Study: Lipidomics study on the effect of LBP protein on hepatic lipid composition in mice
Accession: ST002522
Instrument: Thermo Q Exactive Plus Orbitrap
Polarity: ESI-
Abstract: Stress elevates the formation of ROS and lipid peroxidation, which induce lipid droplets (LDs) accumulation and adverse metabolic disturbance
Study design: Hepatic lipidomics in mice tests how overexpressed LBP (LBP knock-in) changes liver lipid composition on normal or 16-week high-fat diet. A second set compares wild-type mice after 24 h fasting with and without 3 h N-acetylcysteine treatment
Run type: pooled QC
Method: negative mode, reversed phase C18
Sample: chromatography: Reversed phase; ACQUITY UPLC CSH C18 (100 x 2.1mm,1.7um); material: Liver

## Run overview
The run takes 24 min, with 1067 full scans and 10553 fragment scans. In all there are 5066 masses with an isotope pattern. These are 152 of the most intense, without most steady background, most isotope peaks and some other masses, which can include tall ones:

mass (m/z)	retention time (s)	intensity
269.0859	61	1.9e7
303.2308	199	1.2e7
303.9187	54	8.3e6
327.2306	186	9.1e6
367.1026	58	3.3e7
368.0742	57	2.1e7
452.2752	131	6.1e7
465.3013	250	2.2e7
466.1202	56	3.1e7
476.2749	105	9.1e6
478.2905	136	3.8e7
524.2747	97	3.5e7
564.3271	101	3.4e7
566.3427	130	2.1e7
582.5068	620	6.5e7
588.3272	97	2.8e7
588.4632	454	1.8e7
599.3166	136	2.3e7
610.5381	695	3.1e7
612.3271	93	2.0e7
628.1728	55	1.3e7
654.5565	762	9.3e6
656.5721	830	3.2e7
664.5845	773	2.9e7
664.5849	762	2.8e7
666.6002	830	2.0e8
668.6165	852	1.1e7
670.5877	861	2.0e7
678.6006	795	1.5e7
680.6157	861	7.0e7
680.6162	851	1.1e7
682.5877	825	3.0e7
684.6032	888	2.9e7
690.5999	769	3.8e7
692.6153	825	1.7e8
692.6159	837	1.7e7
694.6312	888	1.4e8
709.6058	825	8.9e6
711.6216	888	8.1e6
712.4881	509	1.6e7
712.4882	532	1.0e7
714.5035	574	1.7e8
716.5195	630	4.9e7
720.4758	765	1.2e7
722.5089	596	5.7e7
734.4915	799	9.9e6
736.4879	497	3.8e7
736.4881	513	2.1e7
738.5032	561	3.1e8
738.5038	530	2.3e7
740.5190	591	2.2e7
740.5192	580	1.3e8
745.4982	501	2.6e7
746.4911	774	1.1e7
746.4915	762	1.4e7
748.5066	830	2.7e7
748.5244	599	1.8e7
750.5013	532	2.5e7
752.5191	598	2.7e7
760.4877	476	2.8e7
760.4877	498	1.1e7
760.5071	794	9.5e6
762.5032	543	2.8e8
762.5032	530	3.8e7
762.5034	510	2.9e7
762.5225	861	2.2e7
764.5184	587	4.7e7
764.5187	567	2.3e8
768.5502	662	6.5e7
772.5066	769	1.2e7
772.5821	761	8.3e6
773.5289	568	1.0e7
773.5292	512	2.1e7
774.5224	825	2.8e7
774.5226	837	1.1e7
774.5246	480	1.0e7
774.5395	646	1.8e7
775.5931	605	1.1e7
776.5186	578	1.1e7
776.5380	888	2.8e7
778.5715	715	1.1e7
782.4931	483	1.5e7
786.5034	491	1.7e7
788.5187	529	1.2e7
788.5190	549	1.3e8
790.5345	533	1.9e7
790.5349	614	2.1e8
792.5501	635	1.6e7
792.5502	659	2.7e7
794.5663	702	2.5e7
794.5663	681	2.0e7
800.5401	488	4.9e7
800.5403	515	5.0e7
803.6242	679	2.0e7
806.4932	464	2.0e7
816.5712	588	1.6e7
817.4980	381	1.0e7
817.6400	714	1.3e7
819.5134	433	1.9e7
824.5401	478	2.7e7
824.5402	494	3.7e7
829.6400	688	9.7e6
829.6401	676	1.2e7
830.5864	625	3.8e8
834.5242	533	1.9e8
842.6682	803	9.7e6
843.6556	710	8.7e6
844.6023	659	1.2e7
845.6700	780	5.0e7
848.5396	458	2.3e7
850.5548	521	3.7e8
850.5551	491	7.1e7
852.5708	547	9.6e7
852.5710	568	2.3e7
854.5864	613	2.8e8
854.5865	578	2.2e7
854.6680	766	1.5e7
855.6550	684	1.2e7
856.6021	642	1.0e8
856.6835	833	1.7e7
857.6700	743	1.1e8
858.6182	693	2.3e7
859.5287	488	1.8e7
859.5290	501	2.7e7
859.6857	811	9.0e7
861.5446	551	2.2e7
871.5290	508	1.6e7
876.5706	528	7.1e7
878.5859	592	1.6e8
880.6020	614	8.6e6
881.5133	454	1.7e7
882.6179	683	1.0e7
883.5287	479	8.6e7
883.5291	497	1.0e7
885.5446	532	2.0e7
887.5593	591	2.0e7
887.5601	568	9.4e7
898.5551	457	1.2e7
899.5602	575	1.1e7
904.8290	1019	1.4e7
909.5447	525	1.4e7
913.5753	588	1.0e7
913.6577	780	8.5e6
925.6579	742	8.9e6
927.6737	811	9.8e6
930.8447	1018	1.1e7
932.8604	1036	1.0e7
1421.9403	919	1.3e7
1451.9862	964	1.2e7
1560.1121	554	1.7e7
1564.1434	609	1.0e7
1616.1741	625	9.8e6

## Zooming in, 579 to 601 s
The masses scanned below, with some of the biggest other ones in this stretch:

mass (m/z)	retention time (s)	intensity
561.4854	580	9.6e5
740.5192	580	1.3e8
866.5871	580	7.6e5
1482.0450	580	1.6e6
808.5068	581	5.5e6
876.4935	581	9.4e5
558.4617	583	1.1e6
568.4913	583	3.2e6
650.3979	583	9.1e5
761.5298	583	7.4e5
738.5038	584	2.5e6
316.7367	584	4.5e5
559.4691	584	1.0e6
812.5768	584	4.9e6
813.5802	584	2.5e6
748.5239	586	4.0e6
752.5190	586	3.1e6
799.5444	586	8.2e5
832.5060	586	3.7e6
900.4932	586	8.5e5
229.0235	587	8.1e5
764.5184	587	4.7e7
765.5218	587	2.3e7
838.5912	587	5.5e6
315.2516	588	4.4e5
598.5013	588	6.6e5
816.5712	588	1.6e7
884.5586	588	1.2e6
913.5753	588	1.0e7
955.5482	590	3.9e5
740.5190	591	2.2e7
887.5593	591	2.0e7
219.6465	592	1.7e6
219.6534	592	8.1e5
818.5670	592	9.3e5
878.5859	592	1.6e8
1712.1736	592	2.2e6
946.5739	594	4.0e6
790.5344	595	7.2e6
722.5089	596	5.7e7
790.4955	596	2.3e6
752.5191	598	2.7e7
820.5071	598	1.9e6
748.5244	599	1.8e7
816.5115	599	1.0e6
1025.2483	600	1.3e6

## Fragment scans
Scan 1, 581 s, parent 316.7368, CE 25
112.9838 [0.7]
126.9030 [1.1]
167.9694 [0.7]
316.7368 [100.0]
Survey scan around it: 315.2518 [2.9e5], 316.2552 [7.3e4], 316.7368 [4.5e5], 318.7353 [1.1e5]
Likely inorganic or metal-containing ion. This scan alone may not settle the call.

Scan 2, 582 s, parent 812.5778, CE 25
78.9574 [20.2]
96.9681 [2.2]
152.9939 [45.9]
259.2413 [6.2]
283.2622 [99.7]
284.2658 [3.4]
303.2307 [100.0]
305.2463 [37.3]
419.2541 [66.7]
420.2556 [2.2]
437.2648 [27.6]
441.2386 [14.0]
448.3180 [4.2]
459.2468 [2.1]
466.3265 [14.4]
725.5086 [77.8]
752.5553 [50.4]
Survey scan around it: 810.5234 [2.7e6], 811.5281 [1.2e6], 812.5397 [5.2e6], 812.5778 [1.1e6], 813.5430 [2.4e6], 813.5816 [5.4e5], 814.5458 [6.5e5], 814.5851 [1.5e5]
C45H83NO9P-; most likely C44H82NO7P as [M+HCOO]-. No structure assigned. Class: Glycerophospholipids.
Annotated peaks:
- 152.9939 C3H6O5P-
- 259.2413 C19H31-
- 283.2622 C18H35O2-
- 303.2307 C20H31O2-
- 305.2463 C20H33O2-
- 419.2541 C21H40O6P-
- 437.2648 C21H42O7P-
- 441.2386 C23H38O6P-
- 466.3265 C23H49NO6P-
- 725.5086 C41H74O8P-
- 752.5553 C43H79NO7P-

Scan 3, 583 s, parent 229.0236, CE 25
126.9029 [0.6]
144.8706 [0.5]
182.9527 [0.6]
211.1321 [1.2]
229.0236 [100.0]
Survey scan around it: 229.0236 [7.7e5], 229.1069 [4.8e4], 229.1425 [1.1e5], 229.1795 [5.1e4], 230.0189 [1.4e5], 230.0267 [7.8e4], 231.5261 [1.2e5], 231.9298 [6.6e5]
Likely inorganic or metal-containing ion. This scan alone may not settle the call.

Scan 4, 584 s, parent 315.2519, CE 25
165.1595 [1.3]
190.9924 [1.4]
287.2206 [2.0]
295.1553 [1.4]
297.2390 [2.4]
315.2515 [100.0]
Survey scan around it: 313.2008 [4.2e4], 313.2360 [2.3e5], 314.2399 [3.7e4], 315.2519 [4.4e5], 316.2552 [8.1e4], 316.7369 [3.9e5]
C18H35O4-; most likely C18H36O4 as [M-H]-. No structure assigned.

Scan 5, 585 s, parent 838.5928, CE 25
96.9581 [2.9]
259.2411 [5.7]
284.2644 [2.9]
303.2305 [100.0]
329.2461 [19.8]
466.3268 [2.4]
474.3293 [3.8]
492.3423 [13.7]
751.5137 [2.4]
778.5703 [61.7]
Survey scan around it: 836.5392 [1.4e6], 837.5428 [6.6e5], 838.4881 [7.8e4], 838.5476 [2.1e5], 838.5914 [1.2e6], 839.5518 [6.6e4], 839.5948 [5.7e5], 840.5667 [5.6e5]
C47H85NO9P-; most likely C46H84NO7P as [M+HCOO]-. No structure assigned. Class: Glycerophospholipids.
Annotated peaks:
- 259.2411 C19H31-
- 303.2305 C20H31O2-
- 329.2461 C22H33O2-
- 492.3423 C25H51NO6P-
- 778.5703 C45H81NO7P-

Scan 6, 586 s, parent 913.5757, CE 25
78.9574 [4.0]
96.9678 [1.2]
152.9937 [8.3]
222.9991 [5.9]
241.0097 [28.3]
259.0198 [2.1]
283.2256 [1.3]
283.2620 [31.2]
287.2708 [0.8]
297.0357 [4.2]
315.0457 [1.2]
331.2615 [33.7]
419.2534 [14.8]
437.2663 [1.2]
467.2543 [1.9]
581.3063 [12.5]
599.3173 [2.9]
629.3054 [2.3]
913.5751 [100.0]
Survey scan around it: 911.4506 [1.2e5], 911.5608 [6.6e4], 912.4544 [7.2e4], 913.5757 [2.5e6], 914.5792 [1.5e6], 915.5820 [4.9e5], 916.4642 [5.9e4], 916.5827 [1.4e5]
Level 3: PI 18:0_22:4 | C49H87O13P | [M-H]-.
Annotated peaks:
- 152.9937 C3H6O5P-
- 222.9991 C6H8O7P-
- 241.0097 C6H10O8P-
- 259.0198 C6H12O9P-
- 283.2620 C18H35O2-
- 297.0357 C9H14O9P-
- 331.2615 C22H35O2-
- 419.2534 C21H40O6P-
- 581.3063 C27H50O11P-
- 599.3173 C27H52O12P-
- 629.3054 C31H50O11P-
- 913.5751 C49H86O13P- precursor

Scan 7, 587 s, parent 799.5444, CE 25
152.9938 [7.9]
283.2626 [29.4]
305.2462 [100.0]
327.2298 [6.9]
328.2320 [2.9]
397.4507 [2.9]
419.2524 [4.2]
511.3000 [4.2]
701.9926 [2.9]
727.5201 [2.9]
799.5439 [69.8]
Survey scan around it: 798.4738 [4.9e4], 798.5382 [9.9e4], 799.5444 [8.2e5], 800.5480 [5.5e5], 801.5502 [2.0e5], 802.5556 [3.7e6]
The fragments point to phosphatidylglycerol (or its isomer BMP): PG 18:0_20:3, C44H81O10P, [M-H]-.
Annotated peaks:
- 152.9938 C3H6O5P-
- 283.2626 C18H35O2-
- 305.2462 C20H33O2-
- 327.2298 C22H31O2-
- 419.2524 C21H40O6P-
- 511.3000 C24H48O9P-
- 799.5439 C44H80O10P- precursor

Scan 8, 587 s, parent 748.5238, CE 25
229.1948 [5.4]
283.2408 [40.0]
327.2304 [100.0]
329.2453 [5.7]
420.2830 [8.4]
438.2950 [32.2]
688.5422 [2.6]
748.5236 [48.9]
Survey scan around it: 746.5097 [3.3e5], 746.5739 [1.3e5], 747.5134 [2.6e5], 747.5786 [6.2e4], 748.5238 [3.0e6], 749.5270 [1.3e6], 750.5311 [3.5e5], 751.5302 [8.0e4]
C43H75NO7P-; most likely C43H76NO7P as [M-H]-. No structure assigned. Class: Glycerophospholipids.
Annotated peaks:
- 229.1948 C17H25-
- 283.2408 C21H31-
- 327.2304 C22H31O2-
- 329.2453 C22H33O2-
- 438.2950 C21H45NO6P-
- 748.5236 C43H75NO7P- precursor

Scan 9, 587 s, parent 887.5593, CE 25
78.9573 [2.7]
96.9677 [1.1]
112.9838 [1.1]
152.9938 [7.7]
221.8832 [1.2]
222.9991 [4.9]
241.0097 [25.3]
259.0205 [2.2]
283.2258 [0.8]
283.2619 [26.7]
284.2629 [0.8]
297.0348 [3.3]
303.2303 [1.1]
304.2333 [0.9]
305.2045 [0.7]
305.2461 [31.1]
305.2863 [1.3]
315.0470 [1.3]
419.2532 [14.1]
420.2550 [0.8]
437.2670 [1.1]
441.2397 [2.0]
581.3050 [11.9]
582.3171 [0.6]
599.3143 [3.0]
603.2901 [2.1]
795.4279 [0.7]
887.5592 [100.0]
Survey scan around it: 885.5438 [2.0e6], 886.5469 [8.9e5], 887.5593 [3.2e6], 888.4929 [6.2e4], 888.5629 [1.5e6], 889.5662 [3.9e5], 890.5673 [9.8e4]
[M-H]- of PI 18:0_20:3, C47H85O13P (rule-based lipid annotation).
Annotated peaks:
- 152.9938 C3H6O5P-
- 222.9991 C6H8O7P-
- 241.0097 C6H10O8P-
- 259.0205 C6H12O9P-
- 283.2619 C18H35O2-
- 305.2461 C20H33O2-
- 315.0470 C9H16O10P-
- 419.2532 C21H40O6P-
- 441.2397 C30H33O3-
- 581.3050 C27H50O11P-
- 599.3143 C27H52O12P-
- 603.2901 C29H48O11P-
- 887.5592 C47H84O13P- precursor

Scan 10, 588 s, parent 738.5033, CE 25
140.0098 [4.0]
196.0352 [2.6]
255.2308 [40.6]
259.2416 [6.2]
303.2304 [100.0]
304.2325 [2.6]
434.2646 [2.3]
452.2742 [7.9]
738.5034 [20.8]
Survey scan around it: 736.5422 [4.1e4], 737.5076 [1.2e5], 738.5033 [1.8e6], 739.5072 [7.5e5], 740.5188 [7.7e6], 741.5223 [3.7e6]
[M-H]- of PE 16:0_20:4, C41H74NO8P (rule-based lipid annotation).
Annotated peaks:
- 255.2308 C16H31O2-
- 259.2416 C19H31-
- 303.2304 C20H31O2-
- 452.2742 C21H43NO7P-
- 738.5034 C41H73NO8P- precursor

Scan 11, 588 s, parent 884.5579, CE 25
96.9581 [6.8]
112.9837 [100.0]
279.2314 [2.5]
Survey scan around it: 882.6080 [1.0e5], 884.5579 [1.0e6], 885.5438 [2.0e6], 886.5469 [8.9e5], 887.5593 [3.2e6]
Ion formula C45H84NNaO12P-; adduct and structure open. This ion alone may not settle the call. Much of the strong signal is not assigned to this ion.

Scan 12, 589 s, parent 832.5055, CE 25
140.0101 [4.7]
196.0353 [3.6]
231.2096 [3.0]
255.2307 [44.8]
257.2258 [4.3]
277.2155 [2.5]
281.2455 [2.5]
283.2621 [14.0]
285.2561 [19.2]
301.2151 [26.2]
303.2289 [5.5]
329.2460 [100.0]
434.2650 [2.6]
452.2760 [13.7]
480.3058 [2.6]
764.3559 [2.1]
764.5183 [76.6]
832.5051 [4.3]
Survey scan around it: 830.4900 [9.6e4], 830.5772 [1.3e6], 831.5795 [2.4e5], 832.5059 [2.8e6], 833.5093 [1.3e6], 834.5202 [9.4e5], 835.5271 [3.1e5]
Probably PE 38:5, C43H76NO8P, as [M-H+HCOONa]-. This ion alone may not settle the call.
Annotated peaks:
- 255.2307 C16H31O2-
- 257.2258 C19H29-
- 283.2621 C18H35O2-
- 285.2561 C21H33-
- 301.2151 C20H29O2-
- 303.2289 C18H32NaO2-
- 329.2460 C22H33O2-
- 764.5183 C43H75NO8P-
- 832.5051 C44H76NNaO10P- precursor

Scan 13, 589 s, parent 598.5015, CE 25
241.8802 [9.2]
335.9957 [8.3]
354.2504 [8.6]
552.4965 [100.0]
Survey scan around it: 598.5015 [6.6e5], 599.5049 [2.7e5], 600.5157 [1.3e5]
Ion formula C35H68NO6-; adduct and structure open.
Annotated peaks:
- 552.4965 C34H66NO4-

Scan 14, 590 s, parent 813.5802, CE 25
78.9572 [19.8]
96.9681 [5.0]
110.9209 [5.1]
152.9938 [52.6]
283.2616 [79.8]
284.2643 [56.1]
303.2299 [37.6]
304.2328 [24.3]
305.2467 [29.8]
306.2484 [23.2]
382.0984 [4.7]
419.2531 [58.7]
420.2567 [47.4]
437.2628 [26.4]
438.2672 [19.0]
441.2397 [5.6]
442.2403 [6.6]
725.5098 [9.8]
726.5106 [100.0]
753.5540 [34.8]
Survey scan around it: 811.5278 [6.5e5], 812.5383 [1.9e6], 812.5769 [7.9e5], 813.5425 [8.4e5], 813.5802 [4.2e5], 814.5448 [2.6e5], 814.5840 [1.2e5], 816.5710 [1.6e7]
Ion formula C45H83NO9P-; adduct and structure open. What was isolated is the M+1 isotope of that ion. The spectrum may be mixed.

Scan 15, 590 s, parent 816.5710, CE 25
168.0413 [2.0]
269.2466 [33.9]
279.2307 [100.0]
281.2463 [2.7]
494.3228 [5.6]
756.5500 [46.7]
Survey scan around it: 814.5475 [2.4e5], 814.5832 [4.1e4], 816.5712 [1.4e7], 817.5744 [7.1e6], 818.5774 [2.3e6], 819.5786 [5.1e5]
[M+HCOO]- of PC 17:0_18:2, C43H82NO8P (rule-based lipid annotation). Double-bond positions are not determined.
Annotated peaks:
- 269.2466 C17H33O2-
- 279.2307 C18H31O2-
- 494.3228 C24H49NO7P-
- 756.5500 C42H79NO8P-

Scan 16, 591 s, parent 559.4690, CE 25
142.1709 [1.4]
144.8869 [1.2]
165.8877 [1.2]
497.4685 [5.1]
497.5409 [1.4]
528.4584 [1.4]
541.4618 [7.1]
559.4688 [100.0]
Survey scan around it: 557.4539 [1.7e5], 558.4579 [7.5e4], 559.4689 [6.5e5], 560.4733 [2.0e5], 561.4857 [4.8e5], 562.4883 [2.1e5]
Ion formula C36H63O4-; adduct and structure open. This scan alone may not settle the call.

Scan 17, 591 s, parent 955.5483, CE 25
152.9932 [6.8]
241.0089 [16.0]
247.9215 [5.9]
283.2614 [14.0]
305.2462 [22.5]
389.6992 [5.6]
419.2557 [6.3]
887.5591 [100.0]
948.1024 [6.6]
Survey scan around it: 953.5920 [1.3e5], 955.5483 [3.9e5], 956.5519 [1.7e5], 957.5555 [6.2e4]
Elutes with scan 9, and together they fit one molecule, C47H85O13P, as [M-H]- there and [M-H+HCOONa]- here. That would make the ion C48H85NaO15P-.
Annotated peaks:
- 152.9932 CH7NaO5P-
- 283.2614 C18H35O2-
- 305.2462 C20H33O2-
- 419.2557 C28H35O3-

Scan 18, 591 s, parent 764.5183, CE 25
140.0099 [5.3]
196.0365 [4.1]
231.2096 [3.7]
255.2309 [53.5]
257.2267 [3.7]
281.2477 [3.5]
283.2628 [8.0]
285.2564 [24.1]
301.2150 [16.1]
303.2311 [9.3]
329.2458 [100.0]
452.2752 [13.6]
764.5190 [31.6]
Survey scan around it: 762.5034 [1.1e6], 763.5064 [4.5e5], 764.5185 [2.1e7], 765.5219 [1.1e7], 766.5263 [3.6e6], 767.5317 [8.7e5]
Elutes with scan 12, and the two masses fit one molecule, C43H76NO8P, as [M-H+HCOONa]- there and [M-H]- here. Lipid: PE 16:0_22:5 (C43H76NO8P, [M-H]-). Chain lengths come from the fragments; sn-positions and double-bond positions are open.
Annotated peaks:
- 140.0099 C2H7NO4P-
- 196.0365 C5H11NO5P-
- 255.2309 C16H31O2-
- 283.2628 C18H35O2-
- 285.2564 C21H33-
- 301.2150 C20H29O2-
- 303.2311 C20H31O2-
- 329.2458 C22H33O2-
- 452.2752 C21H43NO7P-
- 764.5190 C43H75NO8P- precursor

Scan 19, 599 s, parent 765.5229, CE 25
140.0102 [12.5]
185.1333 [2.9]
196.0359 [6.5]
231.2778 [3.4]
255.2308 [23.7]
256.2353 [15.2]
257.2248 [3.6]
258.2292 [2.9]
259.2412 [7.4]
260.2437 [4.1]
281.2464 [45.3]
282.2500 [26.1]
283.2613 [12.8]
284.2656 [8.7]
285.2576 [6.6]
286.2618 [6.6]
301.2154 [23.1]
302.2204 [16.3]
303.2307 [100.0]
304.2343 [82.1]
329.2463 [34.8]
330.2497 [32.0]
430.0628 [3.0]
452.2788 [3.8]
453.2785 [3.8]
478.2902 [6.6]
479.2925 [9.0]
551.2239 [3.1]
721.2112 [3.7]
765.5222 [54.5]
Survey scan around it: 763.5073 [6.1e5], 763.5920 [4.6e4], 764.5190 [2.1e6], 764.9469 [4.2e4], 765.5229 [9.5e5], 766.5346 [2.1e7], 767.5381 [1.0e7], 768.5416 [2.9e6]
Lipid PE 38:5 (C43H76NO8P, [M-H]-); chains and positions are not fixed. What was isolated is the M+1 isotope of that ion.

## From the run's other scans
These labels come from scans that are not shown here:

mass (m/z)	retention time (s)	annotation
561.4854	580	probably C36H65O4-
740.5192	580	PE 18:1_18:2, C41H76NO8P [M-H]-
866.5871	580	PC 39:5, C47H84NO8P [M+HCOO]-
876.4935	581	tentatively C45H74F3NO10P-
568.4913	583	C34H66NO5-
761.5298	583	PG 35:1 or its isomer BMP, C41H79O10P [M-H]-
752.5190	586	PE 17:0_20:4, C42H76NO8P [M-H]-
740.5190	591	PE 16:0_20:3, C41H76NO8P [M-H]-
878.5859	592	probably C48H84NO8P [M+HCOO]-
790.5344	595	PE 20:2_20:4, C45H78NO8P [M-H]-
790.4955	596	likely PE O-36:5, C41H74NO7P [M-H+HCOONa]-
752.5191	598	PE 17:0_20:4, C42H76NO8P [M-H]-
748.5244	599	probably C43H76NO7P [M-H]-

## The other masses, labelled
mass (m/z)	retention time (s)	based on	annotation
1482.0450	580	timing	probably [2M-H]- of the molecule that gives 740.5192 (PE 18:1_18:2)
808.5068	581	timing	probably [M-H+HCOONa]- of the molecule that gives 740.5192 (PE 18:1_18:2)
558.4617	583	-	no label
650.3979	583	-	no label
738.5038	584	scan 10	PE 16:0_20:4, C41H74NO8P [M-H]-
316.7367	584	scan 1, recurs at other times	probably an inorganic or metal-containing ion (perhaps background, or a peak's tail)
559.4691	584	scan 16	probably C36H63O4-
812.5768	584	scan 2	probably C44H82NO7P [M+HCOO]-
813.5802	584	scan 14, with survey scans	probably an isotope peak of 812.5768
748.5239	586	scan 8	probably C43H76NO7P [M-H]-
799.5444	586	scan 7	PG 18:0_20:3 or its isomer BMP, C44H81O10P [M-H]-
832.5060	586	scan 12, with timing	probably [M-H+HCOONa]- of the molecule that gives 764.5184 (PE 16:0_22:5)
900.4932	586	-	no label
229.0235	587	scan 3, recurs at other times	probably an inorganic or metal-containing ion (perhaps background, or a peak's tail)
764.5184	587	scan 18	PE 16:0_22:5, C43H76NO8P [M-H]-
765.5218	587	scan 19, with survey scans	probably an isotope peak of 764.5184
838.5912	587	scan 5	probably C46H84NO7P [M+HCOO]-
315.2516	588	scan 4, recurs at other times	probably C18H36O4 [M-H]- (perhaps background, or a peak's tail)
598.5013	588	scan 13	C35H68NO6-
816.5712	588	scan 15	PC 17:0_18:2, C43H82NO8P [M+HCOO]-
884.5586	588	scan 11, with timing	probably [M+HCOO+HCOONa]- of the molecule that gives 816.5712 (PC 17:0_18:2)
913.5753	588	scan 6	PI 18:0_22:4, C49H87O13P [M-H]-
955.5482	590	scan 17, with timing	probably [M-H+HCOONa]- of the molecule that gives 887.5593 (PI 18:0_20:3)
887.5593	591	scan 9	PI 18:0_20:3, C47H85O13P [M-H]-
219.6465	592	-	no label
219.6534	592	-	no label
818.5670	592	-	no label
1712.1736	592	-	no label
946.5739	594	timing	probably [M+HCOO+HCOONa]- of the molecule that gives 878.5859 (C48H84NO8P)
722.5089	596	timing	probably [M-H]- of the molecule that gives 790.4955 (likely PE O-36:5)
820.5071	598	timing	probably [M-H+HCOONa]- of the molecule that gives 752.5191 (PE 17:0_20:4)
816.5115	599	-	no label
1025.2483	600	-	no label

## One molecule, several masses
- At 580 s, 3 masses probably come from one molecule, PE 18:1_18:2 (C41H76NO8P): 740.5192 [M-H]-, 808.5068 [M-H+HCOONa]- and 1482.0450 [2M-H]-.
- At 587 s, 2 masses probably come from one molecule, PE 16:0_22:5 (C43H76NO8P): 764.5184 [M-H]- and 832.5060 [M-H+HCOONa]-.
- At 588 s, 2 masses probably come from one molecule, PC 17:0_18:2 (C43H82NO8P): 816.5712 [M+HCOO]- and 884.5586 [M+HCOO+HCOONa]-.
- At 591 s, 2 masses probably come from one molecule, PI 18:0_20:3 (C47H85O13P): 887.5593 [M-H]- and 955.5482 [M-H+HCOONa]-.
- At 592 s, 2 masses probably come from one molecule, C48H84NO8P: 878.5859 [M+HCOO]- and 946.5739 [M+HCOO+HCOONa]-.
- At 596 s, 2 masses probably come from one molecule, likely PE O-36:5 (C41H74NO7P): 790.4955 [M-H+HCOONa]- and 722.5089 [M-H]-.
- At 598 s, 2 masses probably come from one molecule, PE 17:0_20:4 (C42H76NO8P): 752.5191 [M-H]- and 820.5071 [M-H+HCOONa]-.